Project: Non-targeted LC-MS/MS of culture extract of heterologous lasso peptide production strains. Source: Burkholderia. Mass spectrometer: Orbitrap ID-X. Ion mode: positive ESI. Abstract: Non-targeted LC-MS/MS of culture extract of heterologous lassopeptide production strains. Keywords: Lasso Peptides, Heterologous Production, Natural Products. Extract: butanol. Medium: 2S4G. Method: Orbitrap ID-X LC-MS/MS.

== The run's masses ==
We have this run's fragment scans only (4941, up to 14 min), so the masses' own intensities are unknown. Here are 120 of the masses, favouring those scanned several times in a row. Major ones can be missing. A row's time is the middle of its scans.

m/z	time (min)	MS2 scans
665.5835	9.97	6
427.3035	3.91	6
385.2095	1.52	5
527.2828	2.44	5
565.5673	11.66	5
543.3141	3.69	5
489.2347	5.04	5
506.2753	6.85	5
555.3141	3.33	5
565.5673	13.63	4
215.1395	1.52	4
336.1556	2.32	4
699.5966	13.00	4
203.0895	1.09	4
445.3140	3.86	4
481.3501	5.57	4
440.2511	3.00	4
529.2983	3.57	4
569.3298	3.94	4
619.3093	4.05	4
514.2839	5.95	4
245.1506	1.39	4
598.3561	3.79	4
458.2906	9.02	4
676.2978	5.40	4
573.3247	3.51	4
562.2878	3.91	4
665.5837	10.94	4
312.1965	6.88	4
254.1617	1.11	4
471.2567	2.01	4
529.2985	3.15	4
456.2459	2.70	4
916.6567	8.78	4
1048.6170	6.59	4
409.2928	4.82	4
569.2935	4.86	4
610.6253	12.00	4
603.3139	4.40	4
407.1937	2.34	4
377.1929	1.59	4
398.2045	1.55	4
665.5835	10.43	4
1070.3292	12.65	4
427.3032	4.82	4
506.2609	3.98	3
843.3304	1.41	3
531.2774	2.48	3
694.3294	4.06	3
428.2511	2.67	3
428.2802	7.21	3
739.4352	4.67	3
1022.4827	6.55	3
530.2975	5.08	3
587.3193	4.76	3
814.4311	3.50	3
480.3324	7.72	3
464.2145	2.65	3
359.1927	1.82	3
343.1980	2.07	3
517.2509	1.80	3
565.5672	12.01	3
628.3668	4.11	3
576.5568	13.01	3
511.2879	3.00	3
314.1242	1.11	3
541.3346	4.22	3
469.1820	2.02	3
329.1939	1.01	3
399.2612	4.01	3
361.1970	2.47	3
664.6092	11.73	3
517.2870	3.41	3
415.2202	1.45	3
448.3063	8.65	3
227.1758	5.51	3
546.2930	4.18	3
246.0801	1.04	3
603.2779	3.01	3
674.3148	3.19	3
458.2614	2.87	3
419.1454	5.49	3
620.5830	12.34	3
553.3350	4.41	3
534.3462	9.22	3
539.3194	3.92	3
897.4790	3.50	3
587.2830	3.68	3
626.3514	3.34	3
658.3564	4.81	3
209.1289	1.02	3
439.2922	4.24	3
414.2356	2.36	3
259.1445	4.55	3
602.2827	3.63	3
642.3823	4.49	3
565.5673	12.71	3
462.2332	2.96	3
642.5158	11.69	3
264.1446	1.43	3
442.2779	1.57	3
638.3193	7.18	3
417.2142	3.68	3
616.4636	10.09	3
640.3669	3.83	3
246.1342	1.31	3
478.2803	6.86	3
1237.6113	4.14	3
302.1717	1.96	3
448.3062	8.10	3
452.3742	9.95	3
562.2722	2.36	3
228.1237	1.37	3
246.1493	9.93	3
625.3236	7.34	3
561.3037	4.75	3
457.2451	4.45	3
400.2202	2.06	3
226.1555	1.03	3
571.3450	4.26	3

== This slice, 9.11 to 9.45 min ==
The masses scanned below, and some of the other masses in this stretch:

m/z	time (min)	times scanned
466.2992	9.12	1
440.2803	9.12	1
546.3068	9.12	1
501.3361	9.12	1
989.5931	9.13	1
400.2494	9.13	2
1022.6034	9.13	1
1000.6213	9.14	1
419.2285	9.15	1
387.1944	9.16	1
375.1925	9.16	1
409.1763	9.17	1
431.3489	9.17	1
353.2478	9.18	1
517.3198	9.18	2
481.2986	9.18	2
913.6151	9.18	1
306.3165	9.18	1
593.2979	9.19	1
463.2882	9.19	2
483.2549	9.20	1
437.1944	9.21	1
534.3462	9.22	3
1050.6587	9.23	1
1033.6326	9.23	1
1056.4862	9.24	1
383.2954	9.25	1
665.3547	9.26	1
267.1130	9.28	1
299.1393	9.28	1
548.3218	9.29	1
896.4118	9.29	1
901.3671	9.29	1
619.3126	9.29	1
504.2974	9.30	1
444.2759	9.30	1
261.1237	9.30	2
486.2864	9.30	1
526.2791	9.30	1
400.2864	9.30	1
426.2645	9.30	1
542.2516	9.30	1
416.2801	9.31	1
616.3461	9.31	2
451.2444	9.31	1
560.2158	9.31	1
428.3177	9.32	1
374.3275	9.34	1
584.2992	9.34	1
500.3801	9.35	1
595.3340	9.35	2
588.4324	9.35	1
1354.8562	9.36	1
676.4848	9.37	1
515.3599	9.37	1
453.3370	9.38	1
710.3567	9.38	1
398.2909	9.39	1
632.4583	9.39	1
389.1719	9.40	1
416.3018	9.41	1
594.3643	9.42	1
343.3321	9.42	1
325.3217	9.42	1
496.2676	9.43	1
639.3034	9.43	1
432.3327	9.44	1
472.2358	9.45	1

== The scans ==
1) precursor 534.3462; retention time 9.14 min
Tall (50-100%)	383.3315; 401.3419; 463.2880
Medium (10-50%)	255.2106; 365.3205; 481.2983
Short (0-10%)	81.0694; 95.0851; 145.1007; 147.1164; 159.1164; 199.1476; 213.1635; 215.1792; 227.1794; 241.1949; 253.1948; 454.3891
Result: C27H52NO7S+; most likely C27H48O7S as [M+NH4]+. No structure assigned.

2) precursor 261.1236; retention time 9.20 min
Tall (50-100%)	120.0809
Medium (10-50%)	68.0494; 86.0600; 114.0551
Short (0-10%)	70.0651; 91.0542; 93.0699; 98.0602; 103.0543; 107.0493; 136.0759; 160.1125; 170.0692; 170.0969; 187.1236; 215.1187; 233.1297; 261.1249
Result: C14H17N2O3+; most likely C14H16N2O3 as [M+H]+. No structure assigned. Estimated probability 0.92. Likely class: Carboxylic acids and derivatives.
Assigned peaks: 261.1249 C14H17N2O3+ precursor; 120.0809 C8H10N+ (C6H7NO3 lost); 114.0551 C5H8NO2+ (C9H9NO lost); 86.0600 C4H8NO+ (C10H9NO2 lost); 70.0651 C4H8N+ (C10H9NO3 lost); 68.0494 C4H6N+ (C10H11NO3 lost)

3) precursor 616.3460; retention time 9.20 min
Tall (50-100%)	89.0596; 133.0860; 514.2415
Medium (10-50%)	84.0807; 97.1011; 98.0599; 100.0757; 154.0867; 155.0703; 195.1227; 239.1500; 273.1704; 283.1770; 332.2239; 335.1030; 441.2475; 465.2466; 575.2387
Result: By mass alone: 155.0703 C8H11O3+, 154.0867 C8H12NO2+, 133.0860 C6H13O3+, 100.0757 C5H10NO+, 98.0599 C5H8NO+, 97.1011 C7H13+, 89.0596 C4H9O2+, 84.0807 C5H10N+. Commonly read as 133.0860 (polyethylene glycol unit), 89.0596 (polyethylene glycol unit), 84.0807 (lysine or pipecolate immonium), though other structures fit.

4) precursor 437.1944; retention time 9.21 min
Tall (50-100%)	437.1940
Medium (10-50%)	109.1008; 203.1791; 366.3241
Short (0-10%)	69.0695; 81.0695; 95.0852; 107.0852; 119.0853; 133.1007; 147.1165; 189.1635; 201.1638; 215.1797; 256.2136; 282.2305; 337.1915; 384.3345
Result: Best ion formula, uncertain: C24H30NaO6+. Estimated probability 0.59.
Assigned peaks: 437.1940 C24H30NaO6+ precursor; 215.1797 C16H23+; 203.1791 C15H23+; 201.1638 C15H21+; 189.1635 C14H21+; 147.1165 C11H15+; 133.1007 C10H13+; 119.0853 C9H11+; 109.1008 C8H13+; 107.0852 C8H11+; 95.0852 C7H11+; 81.0695 C6H9+; 69.0695 C5H9+

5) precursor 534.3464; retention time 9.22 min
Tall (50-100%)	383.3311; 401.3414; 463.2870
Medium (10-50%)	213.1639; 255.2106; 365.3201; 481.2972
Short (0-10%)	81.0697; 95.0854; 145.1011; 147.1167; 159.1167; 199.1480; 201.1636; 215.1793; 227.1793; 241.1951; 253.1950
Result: C27H52NO7S+; most likely C27H48O7S as [M+NH4]+. No structure assigned.

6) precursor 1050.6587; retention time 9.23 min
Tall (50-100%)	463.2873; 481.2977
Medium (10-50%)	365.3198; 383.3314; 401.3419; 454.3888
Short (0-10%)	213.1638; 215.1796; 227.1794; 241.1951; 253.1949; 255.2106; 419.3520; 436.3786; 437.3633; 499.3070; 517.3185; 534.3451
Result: C54H100NO14S2+; most likely C27H48O7S as [2M+NH4]+. No structure assigned. Estimated probability 0.92. Likely class: Steroids and steroid derivatives. This ion alone may not settle the call.
Assigned peaks: 463.2873 C27H43O4S+; 454.3888 C27H52NO4+; 401.3419 C27H45O2+; 383.3314 C27H43O+; 365.3198 C27H41+

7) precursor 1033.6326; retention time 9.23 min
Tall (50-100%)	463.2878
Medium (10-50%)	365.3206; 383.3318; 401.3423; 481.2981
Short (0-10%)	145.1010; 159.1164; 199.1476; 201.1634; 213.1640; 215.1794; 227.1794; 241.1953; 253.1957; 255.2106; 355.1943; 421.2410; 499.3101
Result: Elutes with scan 6, and together they fit one molecule, C27H48O7S, as [2M+NH4]+ there and [2M+H]+ here. That would make the ion C54H97O14S2+.
Assigned peaks: 481.2981 C27H45O5S+; 463.2878 C27H43O4S+; 401.3423 C27H45O2+; 383.3318 C27H43O+; 365.3206 C27H41+

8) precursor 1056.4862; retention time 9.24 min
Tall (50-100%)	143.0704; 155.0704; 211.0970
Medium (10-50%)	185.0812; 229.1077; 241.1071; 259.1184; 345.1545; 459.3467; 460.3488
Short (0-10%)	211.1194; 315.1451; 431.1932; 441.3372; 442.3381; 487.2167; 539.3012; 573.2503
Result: By mass alone: 155.0704 C8H11O3+, 143.0704 C7H11O3+.

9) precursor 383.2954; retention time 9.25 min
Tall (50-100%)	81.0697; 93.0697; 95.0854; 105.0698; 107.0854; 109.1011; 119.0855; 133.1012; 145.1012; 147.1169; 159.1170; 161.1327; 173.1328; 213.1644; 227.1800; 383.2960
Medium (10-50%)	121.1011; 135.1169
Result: Ion formula C26H39O2+; adduct and structure open. Estimated probability 1.00. Likely class: Steroids and steroid derivatives.
Assigned peaks: 383.2960 C26H39O2+ precursor; 227.1800 C17H23+ (C9H16O2 lost); 213.1644 C16H21+ (C10H18O2 lost); 173.1328 C13H17+; 161.1327 C12H17+; 159.1170 C12H15+; 147.1169 C11H15+; 145.1012 C11H13+; 135.1169 C10H15+; 133.1012 C10H13+; 121.1011 C9H13+; 119.0855 C9H11+; 109.1011 C8H13+; 107.0854 C8H11+; 105.0698 C8H9+; 95.0854 C7H11+; 93.0697 C7H9+; 81.0697 C6H9+

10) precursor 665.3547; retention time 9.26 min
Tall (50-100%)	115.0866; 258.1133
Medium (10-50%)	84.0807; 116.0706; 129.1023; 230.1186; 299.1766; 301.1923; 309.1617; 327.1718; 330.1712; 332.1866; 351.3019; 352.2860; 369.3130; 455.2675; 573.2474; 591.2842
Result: By mass alone: 129.1023 C6H13N2O+, 116.0706 C5H10NO2+, 115.0866 C5H11N2O+, 84.0807 C5H10N+. Commonly read as 84.0807 (lysine or pipecolate immonium), though other structures fit.

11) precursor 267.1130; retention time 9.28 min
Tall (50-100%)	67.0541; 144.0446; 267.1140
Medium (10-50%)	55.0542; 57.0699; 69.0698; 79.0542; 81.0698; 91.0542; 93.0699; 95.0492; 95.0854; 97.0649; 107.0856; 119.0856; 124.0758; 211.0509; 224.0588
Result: Best ion formula, uncertain: C16H15N2O2+. Estimated probability 0.63.
Assigned peaks: 267.1140 C16H15N2O2+ precursor; 224.0588 C13H8N2O2+•; 211.0509 C12H7N2O2+ (C4H8 lost); 144.0446 C9H6NO+ (C7H9NO lost); 124.0758 C7H10NO+ (C9H5NO lost); 119.0856 C9H11+ (C7H4N2O2 lost); 107.0856 C8H11+ (C8H4N2O2 lost); 97.0649 C6H9O+ (C10H6N2O lost); 95.0492 C6H7O+ (C10H8N2O lost); 93.0699 C7H9+ (C9H6N2O2 lost); 91.0542 C7H7+ (C9H8N2O2 lost); 81.0698 C6H9+ (C10H6N2O2 lost); 79.0542 C6H7+ (C10H8N2O2 lost); 69.0698 C5H9+ (C11H6N2O2 lost); 67.0541 C5H7+; 57.0699 C4H9+; 55.0542 C4H7+

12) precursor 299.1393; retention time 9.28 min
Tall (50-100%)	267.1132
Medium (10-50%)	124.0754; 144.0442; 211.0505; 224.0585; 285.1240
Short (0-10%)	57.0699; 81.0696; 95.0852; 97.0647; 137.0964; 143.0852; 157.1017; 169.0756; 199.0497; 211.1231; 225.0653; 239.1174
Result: Tentatively COC(=O)c1nc(CC(C)C)oc1-c1c[nH]c2ccccc12 (C17H18N2O3, [M+H]+). Estimated probability 0.58. Likely class: Indoles and derivatives.
Possible structures for C17H18N2O3 [M+H]+ (probability): COC(=O)c1nc(CC(C)C)oc1-c1c[nH]c2ccccc12 58%; none of these 42%
Assigned peaks: 285.1240 C16H17N2O3+ (CH2 lost); 267.1132 C16H15N2O2+ (CH4O lost); 239.1174 C15H15N2O+ (C2H4O2 lost); 224.0585 C13H8N2O2+•; 211.1231 C14H15N2+ (C3H4O3 lost); 211.0505 C12H7N2O2+ (C5H12O lost); 199.0497 C11H7N2O2+ (C6H12O lost); 169.0756 C11H9N2+ (C6H10O3 lost); 157.1017 C12H13+ (C5H6N2O3 lost); 144.0442 C9H6NO+ (C8H13NO2 lost); 143.0852 C11H11+ (C6H8N2O3 lost); 137.0964 C9H13O+ (C8H6N2O2 lost); 124.0754 C7H10NO+ (C10H9NO2 lost); 95.0852 C7H11+; 81.0696 C6H9+; 57.0699 C4H9+

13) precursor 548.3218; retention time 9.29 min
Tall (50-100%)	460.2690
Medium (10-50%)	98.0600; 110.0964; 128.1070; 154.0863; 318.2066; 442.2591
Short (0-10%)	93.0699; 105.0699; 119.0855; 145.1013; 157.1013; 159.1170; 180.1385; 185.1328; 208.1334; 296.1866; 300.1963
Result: C30H46NO8+; most likely C30H45NO8 as [M+H]+. No structure assigned. Estimated probability 0.76.
Possible structures (probability): Spliceostatin I, CCOCC1(O)CC(C=CC(C)=CCC2OC(C)C(NC(=O)C=CC(C)OC(C)=O)CC2C)OC(CC(=O)O)C1 as [M+H-H2O]+ 7%; CC(C=CC1CC2(CO2)CC(CC(=O)O)O1)=CCC1OC(C)C(NC(=O)C=CC(C)OC(=O)C(C)C)CC1C as [M+H]+ (in silico) 4%; none of these 89%
Assigned peaks: 460.2690 C26H38NO6+ (C4H8O2 lost); 442.2591 C26H36NO5+ (C4H10O3 lost); 318.2066 C19H28NO3+; 300.1963 C19H26NO2+; 296.1866 C16H26NO4+; 208.1334 C12H18NO2+; 185.1328 C14H17+; 180.1385 C11H18NO+; 159.1170 C12H15+; 157.1013 C12H13+; 154.0863 C8H12NO2+; 145.1013 C11H13+; 128.1070 C7H14NO+; 119.0855 C9H11+; 110.0964 C7H12N+; 105.0699 C8H9+; 98.0600 C5H8NO+; 93.0699 C7H9+

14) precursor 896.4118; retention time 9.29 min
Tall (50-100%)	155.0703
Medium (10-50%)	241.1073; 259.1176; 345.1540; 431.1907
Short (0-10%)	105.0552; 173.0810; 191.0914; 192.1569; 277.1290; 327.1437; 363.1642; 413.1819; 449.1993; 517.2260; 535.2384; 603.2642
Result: Tentatively CC(O)CC(=O)OC(C)CC(=O)OC(C)CC(=O)OC(C)CC(=O)OC(C)CC(=O)OC(C)CC(=O)OC(C)CC(=O)OC(C)CC(=O)OC(C)CC(=O)OC(C)CC(=O)O (C40H62O21, [M+NH4]+). Estimated probability 0.70. Likely class: Carboxylic acids and derivatives.
Possible structures for C40H62O21 [M+NH4]+ (probability): CC(O)CC(=O)OC(C)CC(=O)OC(C)CC(=O)OC(C)CC(=O)OC(C)CC(=O)OC(C)CC(=O)OC(C)CC(=O)OC(C)CC(=O)OC(C)CC(=O)OC(C)CC(=O)O 70%; none of these 30%
Assigned peaks: 431.1907 C20H31O10+; 363.1642 C16H27O9+; 345.1540 C16H25O8+; 327.1437 C16H23O7+; 259.1176 C12H19O6+; 241.1073 C12H17O5+; 173.0810 C8H13O4+; 155.0703 C8H11O3+

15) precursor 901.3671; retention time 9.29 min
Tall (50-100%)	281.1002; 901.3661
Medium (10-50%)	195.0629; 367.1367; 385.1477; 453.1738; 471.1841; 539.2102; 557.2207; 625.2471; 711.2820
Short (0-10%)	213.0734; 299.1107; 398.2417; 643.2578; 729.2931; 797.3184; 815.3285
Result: Comes out with scan 14, and together they fit one molecule, C40H62O21, as [M+NH4]+ there and [M+Na]+ here. Likely CC(O)CC(=O)OC(C)CC(=O)OC(C)CC(=O)OC(C)CC(=O)OC(C)CC(=O)OC(C)CC(=O)OC(C)CC(=O)OC(C)CC(=O)OC(C)CC(=O)OC(C)CC(=O)O (C40H62O21, [M+Na]+). Estimated probability 0.76. Likely class: Carboxylic acids and derivatives.
Possible structures for C40H62O21 [M+Na]+ (probability): CC(O)CC(=O)OC(C)CC(=O)OC(C)CC(=O)OC(C)CC(=O)OC(C)CC(=O)OC(C)CC(=O)OC(C)CC(=O)OC(C)CC(=O)OC(C)CC(=O)OC(C)CC(=O)O 76%; none of these 24%
Assigned peaks: 901.3661 C40H62NaO21+ precursor; 815.3285 C36H56NaO19+ (C4H6O2 lost); 797.3184 C36H54NaO18+ (C4H8O3 lost); 729.2931 C32H50NaO17+ (C8H12O4 lost); 711.2820 C32H48NaO16+ (C8H14O5 lost); 625.2471 C28H42NaO14+; 557.2207 C24H38NaO13+; 539.2102 C24H36NaO12+; 471.1841 C20H32NaO11+; 453.1738 C20H30NaO10+; 385.1477 C16H26NaO9+; 367.1367 C16H24NaO8+; 299.1107 C12H20NaO7+; 281.1002 C12H18NaO6+; 213.0734 C8H14NaO5+; 195.0629 C8H12NaO4+

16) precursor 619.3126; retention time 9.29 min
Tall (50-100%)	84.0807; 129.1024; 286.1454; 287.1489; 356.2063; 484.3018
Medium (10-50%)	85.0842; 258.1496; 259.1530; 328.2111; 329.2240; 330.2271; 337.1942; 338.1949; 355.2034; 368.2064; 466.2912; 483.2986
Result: By mass alone: 129.1024 C6H13N2O+, 84.0807 C5H10N+. Commonly read as 84.0807 (lysine or pipecolate immonium), though other structures fit.

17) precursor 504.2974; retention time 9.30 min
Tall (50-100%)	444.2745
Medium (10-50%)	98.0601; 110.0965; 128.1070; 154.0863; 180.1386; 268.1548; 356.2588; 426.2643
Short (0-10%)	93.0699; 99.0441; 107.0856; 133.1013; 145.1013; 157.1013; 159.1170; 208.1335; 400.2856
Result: C28H42NO7+; most likely C28H41NO7 as [M+H]+. No structure assigned. Estimated probability 0.75.
Possible structures (probability): CC(=O)OC(C)C=CC(=O)NC1CC(C)C(CC=C(C)C=CC2OC3(CC3)CC3(CO3)C2O)OC1C as [M+H]+ 18%; Spliceostatin B, C=C1CC(C=CC(C)=CCC2OC(C)C(NC(=O)C=CC(C)OC(C)=O)CC2C)OC(CC(=O)O)C1 as [M+H]+ 9%; COC1(C)CC2(CO2)C(O)C(C=CC(C)=CCC2OC(C)C(NC(=O)C=CC(C)OC(C)=O)CC2C)O1 as [M+H-H2O]+ 3%; none of these 70%
Assigned peaks: 444.2745 C26H38NO5+ (C2H4O2 lost); 426.2643 C26H36NO4+ (C2H6O3 lost); 400.2856 C25H38NO3+ (C3H4O4 lost); 356.2588 C23H34NO2+ (C5H8O5 lost); 268.1548 C14H22NO4+; 208.1335 C12H18NO2+; 180.1386 C11H18NO+; 159.1170 C12H15+; 157.1013 C12H13+; 154.0863 C8H12NO2+; 145.1013 C11H13+; 133.1013 C10H13+; 128.1070 C7H14NO+; 110.0965 C7H12N+; 107.0856 C8H11+; 99.0441 C5H7O2+; 98.0601 C5H8NO+; 93.0699 C7H9+

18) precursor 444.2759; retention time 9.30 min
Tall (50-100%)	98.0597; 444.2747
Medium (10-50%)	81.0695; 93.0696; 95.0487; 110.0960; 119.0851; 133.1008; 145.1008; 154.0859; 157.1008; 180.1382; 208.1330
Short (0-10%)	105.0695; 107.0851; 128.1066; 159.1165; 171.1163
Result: [M+H-H2O]+ of C26H39NO6; a weak lead is CC(=O)OC(C)C=CC(=O)NC1CC(C)C(CC=C(C)C=CC2CC3(CCO2)CO3)OC1C or something close to it. Estimated probability 0.51.
Possible structures (probability): CC(=O)OC(C)C=CC(=O)NC1CC(C)C(CC=C(C)C=CC2CC3(CCO2)CO3)OC1C as [M+H-H2O]+ 36%; CC(=O)OC(C)C=CC(=O)NC1CC(C)C(CC=C(C)CCC2OCCC3(CO3)C2O)OC1C as [M+H-2H2O]+ 4%; none of these 60%
Assigned peaks: 444.2747 C26H38NO5+ precursor; 208.1330 C12H18NO2+; 180.1382 C11H18NO+; 171.1163 C13H15+; 159.1165 C12H15+; 157.1008 C12H13+; 154.0859 C8H12NO2+; 145.1008 C11H13+; 133.1008 C10H13+; 128.1066 C7H14NO+; 119.0851 C9H11+; 110.0960 C7H12N+; 107.0851 C8H11+; 105.0695 C8H9+; 98.0597 C5H8NO+; 95.0487 C6H7O+; 93.0696 C7H9+; 81.0695 C6H9+

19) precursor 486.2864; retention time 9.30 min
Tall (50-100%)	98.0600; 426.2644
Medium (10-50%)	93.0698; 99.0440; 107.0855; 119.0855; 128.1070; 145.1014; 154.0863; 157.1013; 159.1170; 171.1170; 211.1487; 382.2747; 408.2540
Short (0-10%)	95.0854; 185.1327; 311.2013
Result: Elutes with scan 17, and together they fit one molecule, C28H41NO7, as [M+H]+ there and [M+H-H2O]+ here. [M+H-H2O]+ of C28H41NO7; a weak lead is Spliceostatin B, C=C1CC(C=CC(C)=CCC2OC(C)C(NC(=O)C=CC(C)OC(C)=O)CC2C)OC(CC(=O)O)C1 or something close to it. Estimated probability 0.50.
Assigned peaks: 426.2644 C26H36NO4+ (C2H4O2 lost); 408.2540 C26H34NO3+ (C2H6O3 lost); 382.2747 C25H36NO2+ (C3H4O4 lost); 311.2013 C21H27O2+ (C7H13NO4 lost); 211.1487 C16H19+; 185.1327 C14H17+; 171.1170 C13H15+; 159.1170 C12H15+; 157.1013 C12H13+; 154.0863 C8H12NO2+; 145.1014 C11H13+; 128.1070 C7H14NO+; 119.0855 C9H11+; 107.0855 C8H11+; 99.0440 C5H7O2+; 98.0600 C5H8NO+; 95.0854 C7H11+; 93.0698 C7H9+

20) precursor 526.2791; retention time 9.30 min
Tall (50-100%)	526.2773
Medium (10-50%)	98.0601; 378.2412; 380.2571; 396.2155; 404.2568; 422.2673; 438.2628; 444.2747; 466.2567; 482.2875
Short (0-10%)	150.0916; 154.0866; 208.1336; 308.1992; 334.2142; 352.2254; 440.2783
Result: Elutes with scan 17, and the two masses fit one molecule, C28H41NO7, as [M+H]+ there and [M+Na]+ here. [M+Na]+ of C28H41NO7; a weak lead is Spliceostatin B, C=C1CC(C=CC(C)=CCC2OC(C)C(NC(=O)C=CC(C)OC(C)=O)CC2C)OC(CC(=O)O)C1 or something close to it. Estimated probability 0.50.
Possible structures for C28H41NO7 [M+Na]+ (probability): Spliceostatin B, C=C1CC(C=CC(C)=CCC2OC(C)C(NC(=O)C=CC(C)OC(C)=O)CC2C)OC(CC(=O)O)C1 12%; CC(=O)OC(C)C=CC(=O)NC1CC(C)C(CC=C(C)C=CC2OC3(CC3)CC3(CO3)C2O)OC1C 6%; CC(=O)OC(C)C=CC(=O)NC1CC(C)C(CC=C(C)C=CC2CC3(CO3)CC(CC=O)O2)OC1C 4%; none of these 78%
Assigned peaks: 526.2773 C28H41NNaO7+ precursor; 482.2875 C27H41NNaO5+ (CO2 lost); 466.2567 C26H37NNaO5+ (C2H4O2 lost); 444.2747 C26H38NO5+ (C2H3NaO2 lost); 440.2783 C25H39NNaO4+ (C3H2O3 lost); 422.2673 C25H37NNaO3+ (C3H4O4 lost); 404.2568 C25H35NNaO2+ (C3H6O5 lost); 396.2155 C22H31NNaO4+ (C6H10O3 lost); 380.2571 C23H35NNaO2+ (C5H6O5 lost); 378.2412 C23H33NNaO2+ (C5H8O5 lost); 352.2254 C21H31NNaO2+ (C7H10O5 lost); 334.2142 C21H29NNaO+ (C7H12O6 lost); 308.1992 C19H27NNaO+; 208.1336 C12H18NO2+; 154.0866 C8H12NO2+; 150.0916 C9H12NO+; 98.0601 C5H8NO+

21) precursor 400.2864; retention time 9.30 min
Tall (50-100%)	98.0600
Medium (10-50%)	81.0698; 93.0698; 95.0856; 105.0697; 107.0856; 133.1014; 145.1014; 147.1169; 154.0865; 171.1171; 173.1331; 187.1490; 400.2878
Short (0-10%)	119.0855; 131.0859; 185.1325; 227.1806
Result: By mass alone: 173.1331 C13H17+, 171.1171 C13H15+, 154.0865 C8H12NO2+, 147.1169 C11H15+, 145.1014 C11H13+, 133.1014 C10H13+, 131.0859 C10H11+, 119.0855 C9H11+, 107.0856 C8H11+, 105.0697 C8H9+, 98.0600 C5H8NO+, 95.0856 C7H11+, 93.0698 C7H9+, 81.0698 C6H9+. Tentative formulas, best first: C25H38NO3+ 0.32. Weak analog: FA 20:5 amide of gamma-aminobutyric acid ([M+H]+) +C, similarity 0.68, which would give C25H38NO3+.

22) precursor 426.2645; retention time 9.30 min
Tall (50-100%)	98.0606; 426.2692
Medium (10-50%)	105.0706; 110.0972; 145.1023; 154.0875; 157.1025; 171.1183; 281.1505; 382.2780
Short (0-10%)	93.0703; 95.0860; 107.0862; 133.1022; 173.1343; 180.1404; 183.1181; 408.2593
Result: By mass alone: 98.0606 C5H8NO+, 95.0860 C7H11+, 93.0703 C7H9+.

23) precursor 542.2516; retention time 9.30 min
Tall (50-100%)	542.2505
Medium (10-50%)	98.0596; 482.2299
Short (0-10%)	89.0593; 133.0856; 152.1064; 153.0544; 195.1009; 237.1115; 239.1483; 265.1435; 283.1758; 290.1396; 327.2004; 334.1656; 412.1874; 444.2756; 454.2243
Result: Appears at about the same time as scan 20, and the two masses fit one molecule, C28H41NO7, as [M+Na]+ there and [M+K]+ here. That would make the ion C28H41KNO7+.
Assigned peaks: 542.2505 C28H41KNO7+ precursor; 482.2299 C26H37KNO5+ (C2H4O2 lost); 444.2756 C26H38NO5+ (C2H3KO2 lost); 412.1874 C22H31KNO4+ (C6H10O3 lost); 334.1656 C18H24NO5+; 290.1396 C16H20NO4+; 283.1758 C12H27O7+; 265.1435 C15H21O4+; 239.1483 C10H23O6+; 237.1115 C13H17O4+; 195.1009 C11H15O3+; 153.0544 C8H9O3+; 152.1064 C9H14NO+; 98.0596 C5H8NO+

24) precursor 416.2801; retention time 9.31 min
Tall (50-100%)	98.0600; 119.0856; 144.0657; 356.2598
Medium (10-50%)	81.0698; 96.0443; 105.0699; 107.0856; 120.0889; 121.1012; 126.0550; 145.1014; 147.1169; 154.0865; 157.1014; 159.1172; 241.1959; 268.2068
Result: Best ion formula, uncertain: C25H38NO4+. Estimated probability 0.76.
Assigned peaks: 356.2598 C23H34NO2+ (C2H4O2 lost); 268.2068 C19H26N+ (C6H12O4 lost); 241.1959 C18H25+ (C7H13NO4 lost); 159.1172 C12H15+; 157.1014 C12H13+; 154.0865 C8H12NO2+; 147.1169 C11H15+; 145.1014 C11H13+; 144.0657 C6H10NO3+; 126.0550 C6H8NO2+; 121.1012 C9H13+; 119.0856 C9H11+; 107.0856 C8H11+; 105.0699 C8H9+; 98.0600 C5H8NO+; 96.0443 C5H6NO+; 81.0698 C6H9+

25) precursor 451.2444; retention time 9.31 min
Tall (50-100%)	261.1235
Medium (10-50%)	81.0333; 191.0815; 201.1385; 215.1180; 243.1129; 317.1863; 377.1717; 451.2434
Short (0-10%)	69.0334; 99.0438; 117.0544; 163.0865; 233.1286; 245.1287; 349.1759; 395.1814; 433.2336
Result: Ion formula C23H35N2O7+; adduct and structure open. Estimated probability 0.98.
Assigned peaks: 451.2434 C23H35N2O7+ precursor; 433.2336 C23H33N2O6+ (H2O lost); 395.1814 C19H27N2O7+ (C4H8 lost); 377.1717 C19H25N2O6+ (C4H10O lost); 349.1759 C18H25N2O5+ (C5H10O2 lost); 317.1863 C18H25N2O3+ (C5H10O4 lost); 261.1235 C14H17N2O3+ (C9H18O4 lost); 245.1287 C14H17N2O2+; 243.1129 C14H15N2O2+; 233.1286 C13H17N2O2+; 215.1180 C13H15N2O+; 201.1385 C13H17N2+; 191.0815 C10H11N2O2+; 163.0865 C9H11N2O+; 99.0438 C5H7O2+; 81.0333 C5H5O+; 69.0334 C4H5O+

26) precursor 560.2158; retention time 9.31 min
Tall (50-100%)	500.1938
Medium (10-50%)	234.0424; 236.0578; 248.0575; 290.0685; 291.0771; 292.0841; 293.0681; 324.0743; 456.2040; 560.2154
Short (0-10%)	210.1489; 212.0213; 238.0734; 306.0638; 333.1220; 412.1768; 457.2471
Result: Precursor loses C2H4O2 to 500.1938.

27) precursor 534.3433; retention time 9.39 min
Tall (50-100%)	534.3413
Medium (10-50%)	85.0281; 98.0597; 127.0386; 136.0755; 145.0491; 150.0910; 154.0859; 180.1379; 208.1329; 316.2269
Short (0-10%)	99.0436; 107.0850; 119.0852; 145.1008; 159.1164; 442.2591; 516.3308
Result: Ion formula C30H48NO7+; adduct and structure open. Estimated probability 0.99.
Assigned peaks: 534.3413 C30H48NO7+ precursor; 516.3308 C30H46NO6+ (H2O lost); 316.2269 C20H30NO2+; 208.1329 C12H18NO2+; 180.1379 C11H18NO+; 159.1164 C12H15+; 154.0859 C8H12NO2+; 150.0910 C9H12NO+; 145.1008 C11H13+; 145.0491 C6H9O4+; 136.0755 C8H10NO+; 127.0386 C6H7O3+; 119.0852 C9H11+; 107.0850 C8H11+; 99.0436 C5H7O2+; 98.0597 C5H8NO+; 85.0281 C4H5O2+

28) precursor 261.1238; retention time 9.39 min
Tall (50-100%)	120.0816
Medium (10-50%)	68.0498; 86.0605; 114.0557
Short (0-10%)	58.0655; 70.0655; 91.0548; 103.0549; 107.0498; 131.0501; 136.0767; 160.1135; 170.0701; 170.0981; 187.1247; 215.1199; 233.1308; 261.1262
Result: C14H17N2O3+; most likely C14H16N2O3 as [M+H]+. No structure assigned. Estimated probability 0.92. Likely class: Carboxylic acids and derivatives.
Assigned peaks: 261.1262 C14H17N2O3+ precursor; 120.0816 C8H10N+ (C6H7NO3 lost); 114.0557 C5H8NO2+ (C9H9NO lost); 86.0605 C4H8NO+ (C10H9NO2 lost); 70.0655 C4H8N+ (C10H9NO3 lost); 68.0498 C4H6N+ (C10H11NO3 lost)

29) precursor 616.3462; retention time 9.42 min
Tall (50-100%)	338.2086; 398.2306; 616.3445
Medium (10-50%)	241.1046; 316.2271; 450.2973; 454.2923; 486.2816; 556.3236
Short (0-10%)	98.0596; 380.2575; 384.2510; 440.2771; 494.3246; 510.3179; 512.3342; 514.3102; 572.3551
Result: Ion formula C32H51NNaO9+; adduct and structure open. This ion alone may not settle the call. Estimated probability 0.95.
Assigned peaks: 616.3445 C32H51NNaO9+ precursor; 572.3551 C31H51NNaO7+ (CO2 lost); 556.3236 C30H47NNaO7+ (C2H4O2 lost); 512.3342 C29H47NNaO5+ (C3H4O4 lost); 510.3179 C29H45NNaO5+ (C3H6O4 lost); 494.3246 C29H45NNaO4+ (C3H6O5 lost); 486.2816 C26H41NNaO6+ (C6H10O3 lost); 454.2923 C26H41NNaO4+ (C6H10O5 lost); 450.2973 C27H41NNaO3+ (C5H10O6 lost); 440.2771 C25H39NNaO4+ (C7H12O5 lost); 398.2306 C22H33NNaO4+; 384.2510 C22H35NNaO3+; 338.2086 C20H29NNaO2+; 316.2271 C20H30NO2+; 241.1046 C10H18NaO5+; 98.0596 C5H8NO+

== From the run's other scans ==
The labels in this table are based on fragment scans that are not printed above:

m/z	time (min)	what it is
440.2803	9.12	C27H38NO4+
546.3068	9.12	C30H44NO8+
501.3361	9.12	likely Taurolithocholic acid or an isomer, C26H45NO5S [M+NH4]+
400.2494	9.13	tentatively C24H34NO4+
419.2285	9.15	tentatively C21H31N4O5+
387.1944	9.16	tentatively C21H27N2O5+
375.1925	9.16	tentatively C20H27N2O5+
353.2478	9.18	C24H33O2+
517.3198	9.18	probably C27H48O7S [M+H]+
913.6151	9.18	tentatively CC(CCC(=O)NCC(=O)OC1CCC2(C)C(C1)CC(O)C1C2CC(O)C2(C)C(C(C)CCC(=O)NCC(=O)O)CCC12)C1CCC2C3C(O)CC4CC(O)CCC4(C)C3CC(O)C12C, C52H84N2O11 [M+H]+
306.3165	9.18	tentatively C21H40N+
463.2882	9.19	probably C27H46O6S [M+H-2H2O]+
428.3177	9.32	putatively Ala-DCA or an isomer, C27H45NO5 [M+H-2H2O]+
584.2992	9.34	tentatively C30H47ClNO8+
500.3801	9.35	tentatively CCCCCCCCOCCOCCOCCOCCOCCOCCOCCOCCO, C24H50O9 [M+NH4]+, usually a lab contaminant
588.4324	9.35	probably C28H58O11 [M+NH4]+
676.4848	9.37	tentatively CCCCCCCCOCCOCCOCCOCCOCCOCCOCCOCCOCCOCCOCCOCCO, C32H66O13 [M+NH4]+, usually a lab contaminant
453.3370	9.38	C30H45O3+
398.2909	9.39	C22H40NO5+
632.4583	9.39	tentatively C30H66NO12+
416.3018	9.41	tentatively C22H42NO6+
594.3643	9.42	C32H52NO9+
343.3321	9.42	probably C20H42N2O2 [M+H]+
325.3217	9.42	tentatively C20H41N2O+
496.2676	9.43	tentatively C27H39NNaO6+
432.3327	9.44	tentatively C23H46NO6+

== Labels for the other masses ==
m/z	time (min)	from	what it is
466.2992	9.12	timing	probably [M+H-H2O]+ of the molecule that gives 501.3361 (likely Taurolithocholic acid or an isomer)
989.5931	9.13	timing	probably [2M+Na]+ of the molecule that gives 501.3361 (likely Taurolithocholic acid or an isomer)
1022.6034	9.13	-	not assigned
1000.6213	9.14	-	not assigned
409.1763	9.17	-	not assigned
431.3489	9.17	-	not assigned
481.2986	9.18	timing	probably [M+H-2H2O]+ of the molecule that gives 517.3198 (C27H48O7S)
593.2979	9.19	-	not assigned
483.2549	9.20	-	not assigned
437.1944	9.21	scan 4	tentatively C24H30NaO6+
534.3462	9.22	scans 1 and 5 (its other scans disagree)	probably C27H48O7S [M+NH4]+
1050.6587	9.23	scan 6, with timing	probably [2M+NH4]+ of the molecule that gives 517.3198 (C27H48O7S)
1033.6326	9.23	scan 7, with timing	probably [2M+H]+ of the molecule that gives 517.3198 (C27H48O7S)
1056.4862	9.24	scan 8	not assigned
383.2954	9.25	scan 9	C26H39O2+
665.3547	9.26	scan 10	not assigned
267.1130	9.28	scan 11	tentatively C16H15N2O2+
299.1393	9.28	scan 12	tentatively COC(=O)c1nc(CC(C)C)oc1-c1c[nH]c2ccccc12, C17H18N2O3 [M+H]+
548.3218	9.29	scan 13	probably C30H45NO8 [M+H]+
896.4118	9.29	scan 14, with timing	probably [M+NH4]+ of the molecule that gives 901.3671 (C40H62O21)
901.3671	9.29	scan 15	likely CC(O)CC(=O)OC(C)CC(=O)OC(C)CC(=O)OC(C)CC(=O)OC(C)CC(=O)OC(C)CC(=O)OC(C)CC(=O)OC(C)CC(=O)OC(C)CC(=O)OC(C)CC(=O)O, C40H62O21 [M+Na]+
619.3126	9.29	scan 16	not assigned
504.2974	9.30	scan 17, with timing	probably [M+H]+ of the molecule that gives 526.2791 (tentatively Spliceostatin B or an isomer)
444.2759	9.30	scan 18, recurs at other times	tentatively CC(=O)OC(C)C=CC(=O)NC1CC(C)C(CC=C(C)C=CC2CC3(CCO2)CO3)OC1C or an isomer, C26H39NO6 [M+H-H2O]+ (perhaps background, or a peak's tail)
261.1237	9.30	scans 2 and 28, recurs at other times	probably C14H16N2O3 [M+H]+ (perhaps background, or a peak's tail)
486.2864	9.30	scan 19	tentatively Spliceostatin B or an isomer, C28H41NO7 [M+H-H2O]+
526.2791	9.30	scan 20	tentatively Spliceostatin B or an isomer, C28H41NO7 [M+Na]+
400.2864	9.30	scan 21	not assigned
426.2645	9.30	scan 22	not assigned
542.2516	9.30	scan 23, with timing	probably [M+K]+ of the molecule that gives 526.2791 (tentatively Spliceostatin B or an isomer)
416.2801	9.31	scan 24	tentatively C25H38NO4+
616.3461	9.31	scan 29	probably C32H51NNaO9+
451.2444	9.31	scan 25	C23H35N2O7+
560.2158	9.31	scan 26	not assigned
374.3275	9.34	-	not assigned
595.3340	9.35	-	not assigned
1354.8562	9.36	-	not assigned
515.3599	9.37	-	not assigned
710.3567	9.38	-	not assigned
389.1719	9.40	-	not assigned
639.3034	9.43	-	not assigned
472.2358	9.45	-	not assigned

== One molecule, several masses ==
- At 9.12 min, 3 masses probably come from one molecule, likely Taurolithocholic acid or an isomer (C26H45NO5S): 501.3361 [M+NH4]+, 466.2992 [M+H-H2O]+ and 989.5931 [2M+Na]+.
- At 9.18 min, 4 masses probably come from one molecule, C27H48O7S: 517.3198 [M+H]+, 481.2986 [M+H-2H2O]+, 1033.6326 [2M+H]+ and 1050.6587 [2M+NH4]+.
- At 9.29 min, 2 masses probably come from one molecule, likely CC(O)CC(=O)OC(C)CC(=O)OC(C)CC(=O)OC(C)CC(=O)OC(C)CC(=O)OC(C)CC(=O)OC(C)CC(=O)OC(C)CC(=O)OC(C)CC(=O)OC(C)CC(=O)O (C40H62O21): 901.3671 [M+Na]+ and 896.4118 [M+NH4]+.
- At 9.30 min, 3 masses probably come from one molecule, tentatively Spliceostatin B or an isomer (C28H41NO7): 526.2791 [M+Na]+, 504.2974 [M+H]+ and 542.2516 [M+K]+.